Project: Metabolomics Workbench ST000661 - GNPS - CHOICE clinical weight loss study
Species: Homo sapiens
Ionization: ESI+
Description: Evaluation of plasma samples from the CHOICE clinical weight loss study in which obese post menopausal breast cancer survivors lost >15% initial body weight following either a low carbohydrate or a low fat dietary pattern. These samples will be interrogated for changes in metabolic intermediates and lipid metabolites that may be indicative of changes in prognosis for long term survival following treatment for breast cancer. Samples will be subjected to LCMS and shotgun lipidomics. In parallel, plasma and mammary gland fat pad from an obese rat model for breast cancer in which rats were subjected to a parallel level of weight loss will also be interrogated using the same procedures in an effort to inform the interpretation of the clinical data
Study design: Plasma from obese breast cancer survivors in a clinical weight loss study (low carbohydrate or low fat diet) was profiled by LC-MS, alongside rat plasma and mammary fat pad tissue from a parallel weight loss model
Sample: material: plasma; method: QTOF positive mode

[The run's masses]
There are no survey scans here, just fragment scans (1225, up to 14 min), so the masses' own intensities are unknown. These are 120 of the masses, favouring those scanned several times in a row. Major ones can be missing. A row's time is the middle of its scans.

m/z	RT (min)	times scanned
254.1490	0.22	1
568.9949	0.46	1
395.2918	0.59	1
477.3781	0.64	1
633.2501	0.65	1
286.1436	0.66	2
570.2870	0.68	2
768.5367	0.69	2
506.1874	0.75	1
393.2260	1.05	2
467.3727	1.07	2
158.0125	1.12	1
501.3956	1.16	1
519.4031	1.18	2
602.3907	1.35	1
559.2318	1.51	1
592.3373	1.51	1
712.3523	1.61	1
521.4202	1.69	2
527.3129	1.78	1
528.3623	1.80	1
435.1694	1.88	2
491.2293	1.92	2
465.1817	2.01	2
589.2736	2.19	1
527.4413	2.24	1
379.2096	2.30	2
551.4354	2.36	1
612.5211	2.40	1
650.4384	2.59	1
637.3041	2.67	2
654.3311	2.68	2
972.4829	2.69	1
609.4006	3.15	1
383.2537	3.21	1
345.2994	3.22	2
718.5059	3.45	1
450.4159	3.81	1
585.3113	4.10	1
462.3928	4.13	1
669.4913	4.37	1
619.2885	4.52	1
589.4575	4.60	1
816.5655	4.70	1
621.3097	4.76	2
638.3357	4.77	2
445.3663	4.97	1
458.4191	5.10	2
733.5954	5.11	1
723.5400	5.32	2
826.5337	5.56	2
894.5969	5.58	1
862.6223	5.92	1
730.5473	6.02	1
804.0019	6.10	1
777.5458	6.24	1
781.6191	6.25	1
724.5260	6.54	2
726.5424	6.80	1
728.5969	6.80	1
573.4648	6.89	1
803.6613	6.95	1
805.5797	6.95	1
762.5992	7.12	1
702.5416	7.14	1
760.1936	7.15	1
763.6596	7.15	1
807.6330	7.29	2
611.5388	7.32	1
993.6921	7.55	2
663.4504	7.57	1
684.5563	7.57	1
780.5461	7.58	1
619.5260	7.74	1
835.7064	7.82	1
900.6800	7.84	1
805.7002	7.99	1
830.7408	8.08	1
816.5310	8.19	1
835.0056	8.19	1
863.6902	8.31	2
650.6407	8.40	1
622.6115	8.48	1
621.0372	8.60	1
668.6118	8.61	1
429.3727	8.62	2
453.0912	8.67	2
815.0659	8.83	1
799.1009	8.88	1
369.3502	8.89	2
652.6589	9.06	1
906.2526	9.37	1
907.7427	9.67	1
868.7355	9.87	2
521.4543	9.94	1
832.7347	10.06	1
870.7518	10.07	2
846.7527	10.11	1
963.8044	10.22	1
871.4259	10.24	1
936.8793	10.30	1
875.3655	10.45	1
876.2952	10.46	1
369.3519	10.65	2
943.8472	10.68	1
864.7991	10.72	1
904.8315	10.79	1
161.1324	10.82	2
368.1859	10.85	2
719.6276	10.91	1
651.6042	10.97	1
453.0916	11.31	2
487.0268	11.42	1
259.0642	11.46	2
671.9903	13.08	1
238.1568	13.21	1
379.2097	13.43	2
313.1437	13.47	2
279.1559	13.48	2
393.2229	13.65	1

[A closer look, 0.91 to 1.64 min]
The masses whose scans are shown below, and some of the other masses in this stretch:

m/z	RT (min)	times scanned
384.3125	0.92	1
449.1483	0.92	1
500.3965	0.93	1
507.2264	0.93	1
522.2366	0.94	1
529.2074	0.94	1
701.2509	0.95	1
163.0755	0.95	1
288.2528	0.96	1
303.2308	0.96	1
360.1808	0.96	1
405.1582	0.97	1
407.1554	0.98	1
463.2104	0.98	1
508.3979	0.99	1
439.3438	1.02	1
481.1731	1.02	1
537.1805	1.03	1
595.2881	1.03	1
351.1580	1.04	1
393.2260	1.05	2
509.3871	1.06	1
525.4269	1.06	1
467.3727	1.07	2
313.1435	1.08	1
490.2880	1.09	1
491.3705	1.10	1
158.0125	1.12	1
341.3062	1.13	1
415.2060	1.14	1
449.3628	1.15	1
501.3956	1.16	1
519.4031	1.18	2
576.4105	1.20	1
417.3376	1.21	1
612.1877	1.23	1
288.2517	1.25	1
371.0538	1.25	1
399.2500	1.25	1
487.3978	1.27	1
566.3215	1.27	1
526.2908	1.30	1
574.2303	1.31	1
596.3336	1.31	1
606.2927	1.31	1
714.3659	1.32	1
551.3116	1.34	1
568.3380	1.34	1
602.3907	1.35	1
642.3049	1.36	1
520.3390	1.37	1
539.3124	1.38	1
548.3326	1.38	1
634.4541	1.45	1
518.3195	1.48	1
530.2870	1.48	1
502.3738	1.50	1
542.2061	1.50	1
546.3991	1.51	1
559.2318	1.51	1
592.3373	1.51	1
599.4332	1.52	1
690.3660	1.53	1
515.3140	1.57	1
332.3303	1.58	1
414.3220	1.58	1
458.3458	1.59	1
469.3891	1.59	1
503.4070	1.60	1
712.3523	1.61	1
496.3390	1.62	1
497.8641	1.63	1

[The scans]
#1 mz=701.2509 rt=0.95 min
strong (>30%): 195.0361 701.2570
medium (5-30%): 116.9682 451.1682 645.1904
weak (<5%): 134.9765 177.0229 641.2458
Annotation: Mass differences fit C4H8 to 645.1904.

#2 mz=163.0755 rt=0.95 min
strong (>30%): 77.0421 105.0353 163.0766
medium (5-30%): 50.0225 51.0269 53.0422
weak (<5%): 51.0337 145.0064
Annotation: Ion formula C10H11O2+; adduct and structure open. This scan alone may not settle the call. Much of the strong signal is not assigned to this ion.

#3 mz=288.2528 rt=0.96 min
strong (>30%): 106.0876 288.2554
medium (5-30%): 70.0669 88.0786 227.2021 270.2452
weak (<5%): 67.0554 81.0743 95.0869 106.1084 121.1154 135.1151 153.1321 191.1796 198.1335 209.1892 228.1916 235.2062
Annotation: Ion formula C16H34NO3+; adduct and structure open. This scan alone may not settle the call.

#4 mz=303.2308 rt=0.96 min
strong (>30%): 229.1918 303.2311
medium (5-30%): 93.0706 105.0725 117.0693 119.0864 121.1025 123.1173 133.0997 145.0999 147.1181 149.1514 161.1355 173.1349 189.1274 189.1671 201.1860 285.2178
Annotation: Ion formula C20H31O2+; adduct and structure open.

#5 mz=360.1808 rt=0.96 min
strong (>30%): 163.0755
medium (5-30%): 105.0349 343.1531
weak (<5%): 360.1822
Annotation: Tentatively Di(propylene glycol) dibenzoate, CC(COCC(C)OC(=O)c1ccccc1)OC(=O)c1ccccc1 or a related isomer (C20H22O5, [M+NH4]+). Confidence 0.64.
Peaks:
- 163.0755 C10H11O2+ (loss of C10H15NO3)
- 343.1531 C20H23O5+ (loss of NH3)
- 360.1822 C20H26NO5+ precursor
Ranked candidates for C20H22O5 [M+NH4]+:
- Di(propylene glycol) dibenzoate, CC(COCC(C)OC(=O)c1ccccc1)OC(=O)c1ccccc1 29%
- 2-(2-benzoyloxypropoxy)propyl benzoate, CC(COC(=O)c1ccccc1)OCC(C)OC(=O)c1ccccc1 10%
- 2-(1-benzoyloxypropan-2-yloxy)propyl benzoate, CC(COC(=O)c1ccccc1)OC(C)COC(=O)c1ccccc1 8%
- 3-(3-benzoyloxypropoxy)propyl benzoate, O=C(OCCCOCCCOC(=O)c1ccccc1)c1ccccc1 7%
- other 46%

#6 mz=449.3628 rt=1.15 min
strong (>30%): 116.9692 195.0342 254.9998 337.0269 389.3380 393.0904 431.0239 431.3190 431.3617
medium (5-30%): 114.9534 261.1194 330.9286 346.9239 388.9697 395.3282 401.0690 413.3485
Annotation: Best ion formula, uncertain: C28H49O4+. This scan alone may not settle the call.

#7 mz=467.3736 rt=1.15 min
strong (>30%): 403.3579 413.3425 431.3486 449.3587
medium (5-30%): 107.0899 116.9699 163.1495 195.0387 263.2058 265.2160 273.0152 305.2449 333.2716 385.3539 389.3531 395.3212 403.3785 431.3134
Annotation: Best ion formula, uncertain: C28H51O5+. This scan alone may not settle the call.

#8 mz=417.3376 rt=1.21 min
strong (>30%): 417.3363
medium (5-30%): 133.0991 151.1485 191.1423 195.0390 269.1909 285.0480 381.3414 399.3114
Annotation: Best ion formula, uncertain: C27H45O3+. This scan alone may not settle the call.

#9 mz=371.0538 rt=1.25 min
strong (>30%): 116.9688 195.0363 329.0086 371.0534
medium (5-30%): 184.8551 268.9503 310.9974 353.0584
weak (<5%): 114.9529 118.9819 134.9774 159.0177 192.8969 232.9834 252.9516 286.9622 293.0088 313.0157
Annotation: Reads as metal adduct ion. Confidence 0.78.

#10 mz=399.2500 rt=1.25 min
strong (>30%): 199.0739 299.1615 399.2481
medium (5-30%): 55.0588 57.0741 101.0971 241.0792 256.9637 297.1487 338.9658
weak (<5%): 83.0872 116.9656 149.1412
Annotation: Small ions: 101.0971 C6H13O+. Candidate ion formulas, none certain: C18H40O7P+, score 0.37. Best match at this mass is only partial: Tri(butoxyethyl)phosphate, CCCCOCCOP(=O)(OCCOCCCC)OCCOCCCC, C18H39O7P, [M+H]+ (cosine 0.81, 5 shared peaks).

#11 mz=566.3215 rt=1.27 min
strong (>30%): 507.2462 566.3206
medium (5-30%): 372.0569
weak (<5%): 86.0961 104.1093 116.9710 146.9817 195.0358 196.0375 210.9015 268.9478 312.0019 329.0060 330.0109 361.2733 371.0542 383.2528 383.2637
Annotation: Ion C28H50NNaO7P+, likely [M+Na]+ of C28H50NO7P; structure open. Confidence 0.97. Likely class: Glycerophospholipids.
Peaks:
- 146.9817 C2H5NaO4P+
- 507.2462 C25H41NaO7P+ (loss of C3H9N)
- 566.3206 C28H50NNaO7P+ precursor

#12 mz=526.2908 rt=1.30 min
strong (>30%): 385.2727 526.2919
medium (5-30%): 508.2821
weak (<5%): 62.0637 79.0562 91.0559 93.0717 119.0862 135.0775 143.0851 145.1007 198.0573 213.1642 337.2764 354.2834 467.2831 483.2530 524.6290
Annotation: Ion formula C27H45NO7P+; adduct and structure open.

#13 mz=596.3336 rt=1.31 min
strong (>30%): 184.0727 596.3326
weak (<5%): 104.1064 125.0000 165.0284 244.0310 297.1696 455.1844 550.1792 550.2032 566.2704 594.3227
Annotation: Candidate ion formulas, none certain: C31H51NO8P+, score 0.46.

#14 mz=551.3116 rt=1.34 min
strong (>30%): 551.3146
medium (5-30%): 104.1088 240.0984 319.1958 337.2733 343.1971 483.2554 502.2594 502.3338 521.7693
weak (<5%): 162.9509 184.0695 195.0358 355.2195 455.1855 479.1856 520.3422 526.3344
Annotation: Best ion formula, uncertain: C30H48O7P+. Another ion of the same compound would help confirm this.

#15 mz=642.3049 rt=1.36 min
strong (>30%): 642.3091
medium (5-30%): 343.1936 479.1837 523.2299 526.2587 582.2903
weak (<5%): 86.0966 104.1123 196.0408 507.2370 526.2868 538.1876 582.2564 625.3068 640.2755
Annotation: Best ion formula, uncertain: C38H44NO8+. Another ion of the same compound would help confirm this.

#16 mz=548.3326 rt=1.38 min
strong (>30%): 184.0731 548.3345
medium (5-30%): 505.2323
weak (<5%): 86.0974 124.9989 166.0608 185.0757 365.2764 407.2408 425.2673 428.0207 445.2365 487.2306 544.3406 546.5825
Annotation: Best ion formula, uncertain: C27H51NO8P+. Confidence 0.82.
Peaks:
- 184.0731 C5H15NO4P+
- 548.3345 C27H51NO8P+ precursor

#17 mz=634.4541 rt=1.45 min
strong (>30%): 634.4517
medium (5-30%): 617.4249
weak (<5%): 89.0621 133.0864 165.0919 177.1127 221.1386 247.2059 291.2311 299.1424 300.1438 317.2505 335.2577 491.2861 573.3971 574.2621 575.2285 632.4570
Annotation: Tentatively Nonoxynol-9, CCCCCCCCCc1ccc(OCCOCCOCCOCCOCCOCCOCCOCCOCCO)cc1 (C33H60O10, [M+NH4]+). Confidence 0.64.
Peaks:
- 133.0864 C6H13O3+
- 165.0919 C10H13O2+
- 177.1127 C8H17O4+
- 221.1386 C10H21O5+
- 247.2059 C17H27O+
- 291.2311 C19H31O2+
- 299.1424 C22H19O+
- 300.1438 C14H22NO6+
- 335.2577 C21H35O3+
- 491.2861 C24H43O10+ (loss of C9H21N)
- 617.4249 C33H61O10+ (loss of NH3)
- 634.4517 C33H64NO10+ precursor
Ranked candidates for C33H60O10 [M+NH4]+:
- Nonoxynol-9, CCCCCCCCCc1ccc(OCCOCCOCCOCCOCCOCCOCCOCCOCCO)cc1 64%
- CCC(C)CCC(CC)c1ccc(OCCOCCOCCOCCOCCOCCOCCOCCOCCO)cc1 7%
- CCC(C)CC(C)(CC)c1ccc(OCCOCCOCCOCCOCCOCCOCCOCCOCCO)cc1 6%
- CCCCCCC(C)(C)c1ccc(OCCOCCOCCOCCOCCOCCOCCOCCOCCO)cc1 4%
- other 19%

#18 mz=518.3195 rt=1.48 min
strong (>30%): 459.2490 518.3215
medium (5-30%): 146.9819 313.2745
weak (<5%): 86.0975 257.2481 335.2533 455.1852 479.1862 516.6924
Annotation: Tentatively the lipid LPC 16:0 (C24H50NO7P, [M+Na]+). Confidence 0.64.
Peaks:
- 146.9819 C2H5NaO4P+
- 313.2745 C19H37O3+
- 459.2490 C21H41NaO7P+ (loss of C3H9N)
- 518.3215 C24H50NNaO7P+ precursor

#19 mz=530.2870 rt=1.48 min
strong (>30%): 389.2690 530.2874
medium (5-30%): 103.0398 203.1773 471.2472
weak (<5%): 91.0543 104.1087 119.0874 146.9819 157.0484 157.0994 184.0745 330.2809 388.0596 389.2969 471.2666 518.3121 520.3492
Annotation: Best ion formula, uncertain: C26H45NO8P+. This scan alone may not settle the call. Confidence 0.60.
Peaks:
- 103.0398 C4H7O3+
- 389.2690 C24H37O4+ (loss of C2H8NO4P)
- 530.2874 C26H45NO8P+ precursor

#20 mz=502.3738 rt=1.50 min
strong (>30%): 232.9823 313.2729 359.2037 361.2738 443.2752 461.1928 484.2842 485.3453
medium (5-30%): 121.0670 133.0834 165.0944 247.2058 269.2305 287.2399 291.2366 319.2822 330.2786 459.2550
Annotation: Tentatively CCCCCCCCCc1ccc(OCCOCCOCCOCCOCCOCCO)cc1 (C27H48O7, [M+NH4]+).

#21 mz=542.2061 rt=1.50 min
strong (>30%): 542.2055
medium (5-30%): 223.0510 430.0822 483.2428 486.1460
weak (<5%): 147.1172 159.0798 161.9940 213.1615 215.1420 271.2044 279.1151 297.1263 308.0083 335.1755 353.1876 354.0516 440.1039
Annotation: Mass differences fit C4H8 to 486.1460. Small ions: 147.1172 C11H15+.

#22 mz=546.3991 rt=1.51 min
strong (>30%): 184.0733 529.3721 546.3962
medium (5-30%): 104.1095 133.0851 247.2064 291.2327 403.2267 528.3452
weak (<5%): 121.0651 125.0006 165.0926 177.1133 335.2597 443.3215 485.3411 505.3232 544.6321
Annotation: No annotation.

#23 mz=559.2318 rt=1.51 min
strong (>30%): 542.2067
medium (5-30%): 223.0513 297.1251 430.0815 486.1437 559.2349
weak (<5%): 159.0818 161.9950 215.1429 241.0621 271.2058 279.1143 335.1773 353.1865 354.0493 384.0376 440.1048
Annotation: Mass differences fit NH3 to 542.2067. Candidate ion formulas, none certain: C34H31N4O4+, score 0.46.

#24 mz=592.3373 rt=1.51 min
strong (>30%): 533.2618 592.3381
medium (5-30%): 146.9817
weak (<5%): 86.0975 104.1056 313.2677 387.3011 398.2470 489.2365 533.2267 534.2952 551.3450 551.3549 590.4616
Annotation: Probably LPC 22:5, C30H52NO7P, as [M+Na]+. Confidence 0.70.
Peaks:
- 146.9817 C2H5NaO4P+
- 533.2618 C27H43NaO7P+ (loss of C3H9N)
- 592.3381 C30H52NNaO7P+ precursor

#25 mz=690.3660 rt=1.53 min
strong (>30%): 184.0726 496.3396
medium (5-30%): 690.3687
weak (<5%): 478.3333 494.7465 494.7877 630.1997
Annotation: Candidate ion formulas, none certain: C33H56NO14+, score 0.27.

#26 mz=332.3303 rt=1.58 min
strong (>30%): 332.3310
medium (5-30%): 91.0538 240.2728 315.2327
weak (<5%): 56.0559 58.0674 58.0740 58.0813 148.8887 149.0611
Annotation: Ion formula C23H42N+; adduct and structure open. This scan alone may not settle the call.

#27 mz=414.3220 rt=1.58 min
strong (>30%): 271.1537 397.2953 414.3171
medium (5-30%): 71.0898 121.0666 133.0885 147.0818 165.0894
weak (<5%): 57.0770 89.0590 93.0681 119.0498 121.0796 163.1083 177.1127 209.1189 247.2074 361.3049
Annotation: Ion C23H44NO5+, likely [M+NH4]+ of C23H40O5; structure open. This scan alone may not settle the call. Confidence 0.76.
Peaks:
- 271.1537 C14H23O5+ (loss of C9H21N)
- 397.2953 C23H41O5+ (loss of NH3)
- 414.3171 C23H44NO5+ precursor
Ranked candidates for C23H40O5 [M+NH4]+:
- CCCCCCC(C)(C)c1ccc(OCCOCCOCCOCCO)cc1 30%
- nonoxynol 4, CCCCCCCCCc1ccc(OCCOCCOCCOCCO)cc1 7%
- other 63%

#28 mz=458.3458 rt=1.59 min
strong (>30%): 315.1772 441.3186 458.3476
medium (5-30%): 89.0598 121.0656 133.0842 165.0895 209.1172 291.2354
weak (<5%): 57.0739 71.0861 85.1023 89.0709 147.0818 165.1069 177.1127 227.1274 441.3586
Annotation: Ion formula C25H48NO6+; adduct and structure open. This scan alone may not settle the call.

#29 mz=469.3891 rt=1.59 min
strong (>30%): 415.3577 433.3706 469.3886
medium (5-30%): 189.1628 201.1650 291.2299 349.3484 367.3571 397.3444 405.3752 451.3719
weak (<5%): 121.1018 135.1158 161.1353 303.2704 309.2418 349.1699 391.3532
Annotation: Ion C28H53O5+, likely [M+H]+ of C28H52O5; structure open. Confidence 0.86.
Peaks:
- 121.1018 C9H13+
- 201.1650 C15H21+
- 309.2418 C19H33O3+ (loss of C9H20O2)
- 349.3484 C24H45O+ (loss of C4H8O4)
- 367.3571 C24H47O2+ (loss of C4H6O3)
- 405.3752 C27H49O2+ (loss of CH2O2 + H2O)
- 415.3577 C28H47O2+ (loss of 3 H2O)
- 433.3706 C28H49O3+ (loss of 2 H2O)
- 469.3886 C28H53O5+ precursor

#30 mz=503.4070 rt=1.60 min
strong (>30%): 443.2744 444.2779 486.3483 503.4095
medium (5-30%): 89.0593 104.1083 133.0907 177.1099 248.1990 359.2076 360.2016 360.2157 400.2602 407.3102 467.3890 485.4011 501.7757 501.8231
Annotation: Best ion formula, uncertain: C32H55O4+. This scan alone may not settle the call.

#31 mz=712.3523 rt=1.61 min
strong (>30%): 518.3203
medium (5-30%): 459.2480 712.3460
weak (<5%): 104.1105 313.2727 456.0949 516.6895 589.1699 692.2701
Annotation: Candidate ion formulas, none certain: C35H54NO14+, score 0.24.

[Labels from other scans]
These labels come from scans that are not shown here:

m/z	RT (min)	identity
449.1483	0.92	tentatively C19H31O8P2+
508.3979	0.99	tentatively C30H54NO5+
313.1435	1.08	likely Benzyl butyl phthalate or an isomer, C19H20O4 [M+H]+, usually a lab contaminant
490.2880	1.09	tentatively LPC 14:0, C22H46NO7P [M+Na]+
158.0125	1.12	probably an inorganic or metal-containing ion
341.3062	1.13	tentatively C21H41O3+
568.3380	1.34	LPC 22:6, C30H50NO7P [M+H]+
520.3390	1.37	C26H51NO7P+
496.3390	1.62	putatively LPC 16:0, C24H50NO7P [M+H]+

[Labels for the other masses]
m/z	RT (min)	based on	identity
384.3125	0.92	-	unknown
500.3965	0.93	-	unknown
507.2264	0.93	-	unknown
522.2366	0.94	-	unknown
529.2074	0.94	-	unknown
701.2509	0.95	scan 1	unknown
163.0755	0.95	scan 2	probably C10H11O2+ (the spectrum may be mixed)
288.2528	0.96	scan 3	probably C16H34NO3+
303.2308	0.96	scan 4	probably C20H31O2+
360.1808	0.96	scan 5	tentatively Di(propylene glycol) dibenzoate or an isomer, C20H22O5 [M+NH4]+, usually a lab contaminant
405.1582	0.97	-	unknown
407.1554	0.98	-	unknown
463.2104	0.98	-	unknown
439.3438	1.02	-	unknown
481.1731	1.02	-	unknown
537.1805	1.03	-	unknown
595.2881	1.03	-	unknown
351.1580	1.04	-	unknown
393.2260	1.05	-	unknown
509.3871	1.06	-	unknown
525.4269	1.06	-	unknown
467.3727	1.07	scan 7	tentatively C28H51O5+
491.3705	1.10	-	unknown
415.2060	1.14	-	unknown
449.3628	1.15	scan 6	tentatively C28H49O4+
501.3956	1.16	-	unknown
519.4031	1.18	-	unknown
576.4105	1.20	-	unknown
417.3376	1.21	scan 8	tentatively C27H45O3+
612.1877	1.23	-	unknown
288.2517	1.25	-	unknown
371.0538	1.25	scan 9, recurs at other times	probably a metal adduct ion (perhaps background, or a peak's tail)
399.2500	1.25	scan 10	unknown
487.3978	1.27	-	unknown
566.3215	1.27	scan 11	probably C28H50NO7P [M+Na]+
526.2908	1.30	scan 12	probably C27H45NO7P+
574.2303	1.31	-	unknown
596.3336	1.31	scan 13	unknown
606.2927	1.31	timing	probably [M+K]+ of the molecule that gives 568.3380 (LPC 22:6)
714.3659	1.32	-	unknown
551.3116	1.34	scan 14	tentatively C30H48O7P+
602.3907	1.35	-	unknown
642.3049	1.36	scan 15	tentatively C38H44NO8+
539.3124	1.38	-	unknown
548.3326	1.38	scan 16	tentatively C27H51NO8P+
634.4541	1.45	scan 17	tentatively Nonoxynol-9, C33H60O10 [M+NH4]+, usually a lab contaminant
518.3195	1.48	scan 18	tentatively LPC 16:0, C24H50NO7P [M+Na]+
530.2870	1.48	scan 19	tentatively C26H45NO8P+
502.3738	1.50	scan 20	tentatively CCCCCCCCCc1ccc(OCCOCCOCCOCCOCCOCCO)cc1, C27H48O7 [M+NH4]+, usually a lab contaminant
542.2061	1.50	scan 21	unknown
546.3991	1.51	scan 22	unknown
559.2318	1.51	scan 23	unknown
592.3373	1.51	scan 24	likely LPC 22:5, C30H52NO7P [M+Na]+
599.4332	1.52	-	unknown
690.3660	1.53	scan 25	unknown
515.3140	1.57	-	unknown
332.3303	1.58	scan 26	probably C23H42N+
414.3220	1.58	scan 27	probably C23H40O5 [M+NH4]+
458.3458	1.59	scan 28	probably C25H48NO6+
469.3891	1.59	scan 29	probably C28H52O5 [M+H]+
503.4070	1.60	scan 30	tentatively C32H55O4+
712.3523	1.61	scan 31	unknown
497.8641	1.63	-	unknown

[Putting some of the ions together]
- At 1.34 min, 2 masses probably come from one molecule, LPC 22:6 (C30H50NO7P): 568.3380 [M+H]+ and 606.2927 [M+K]+.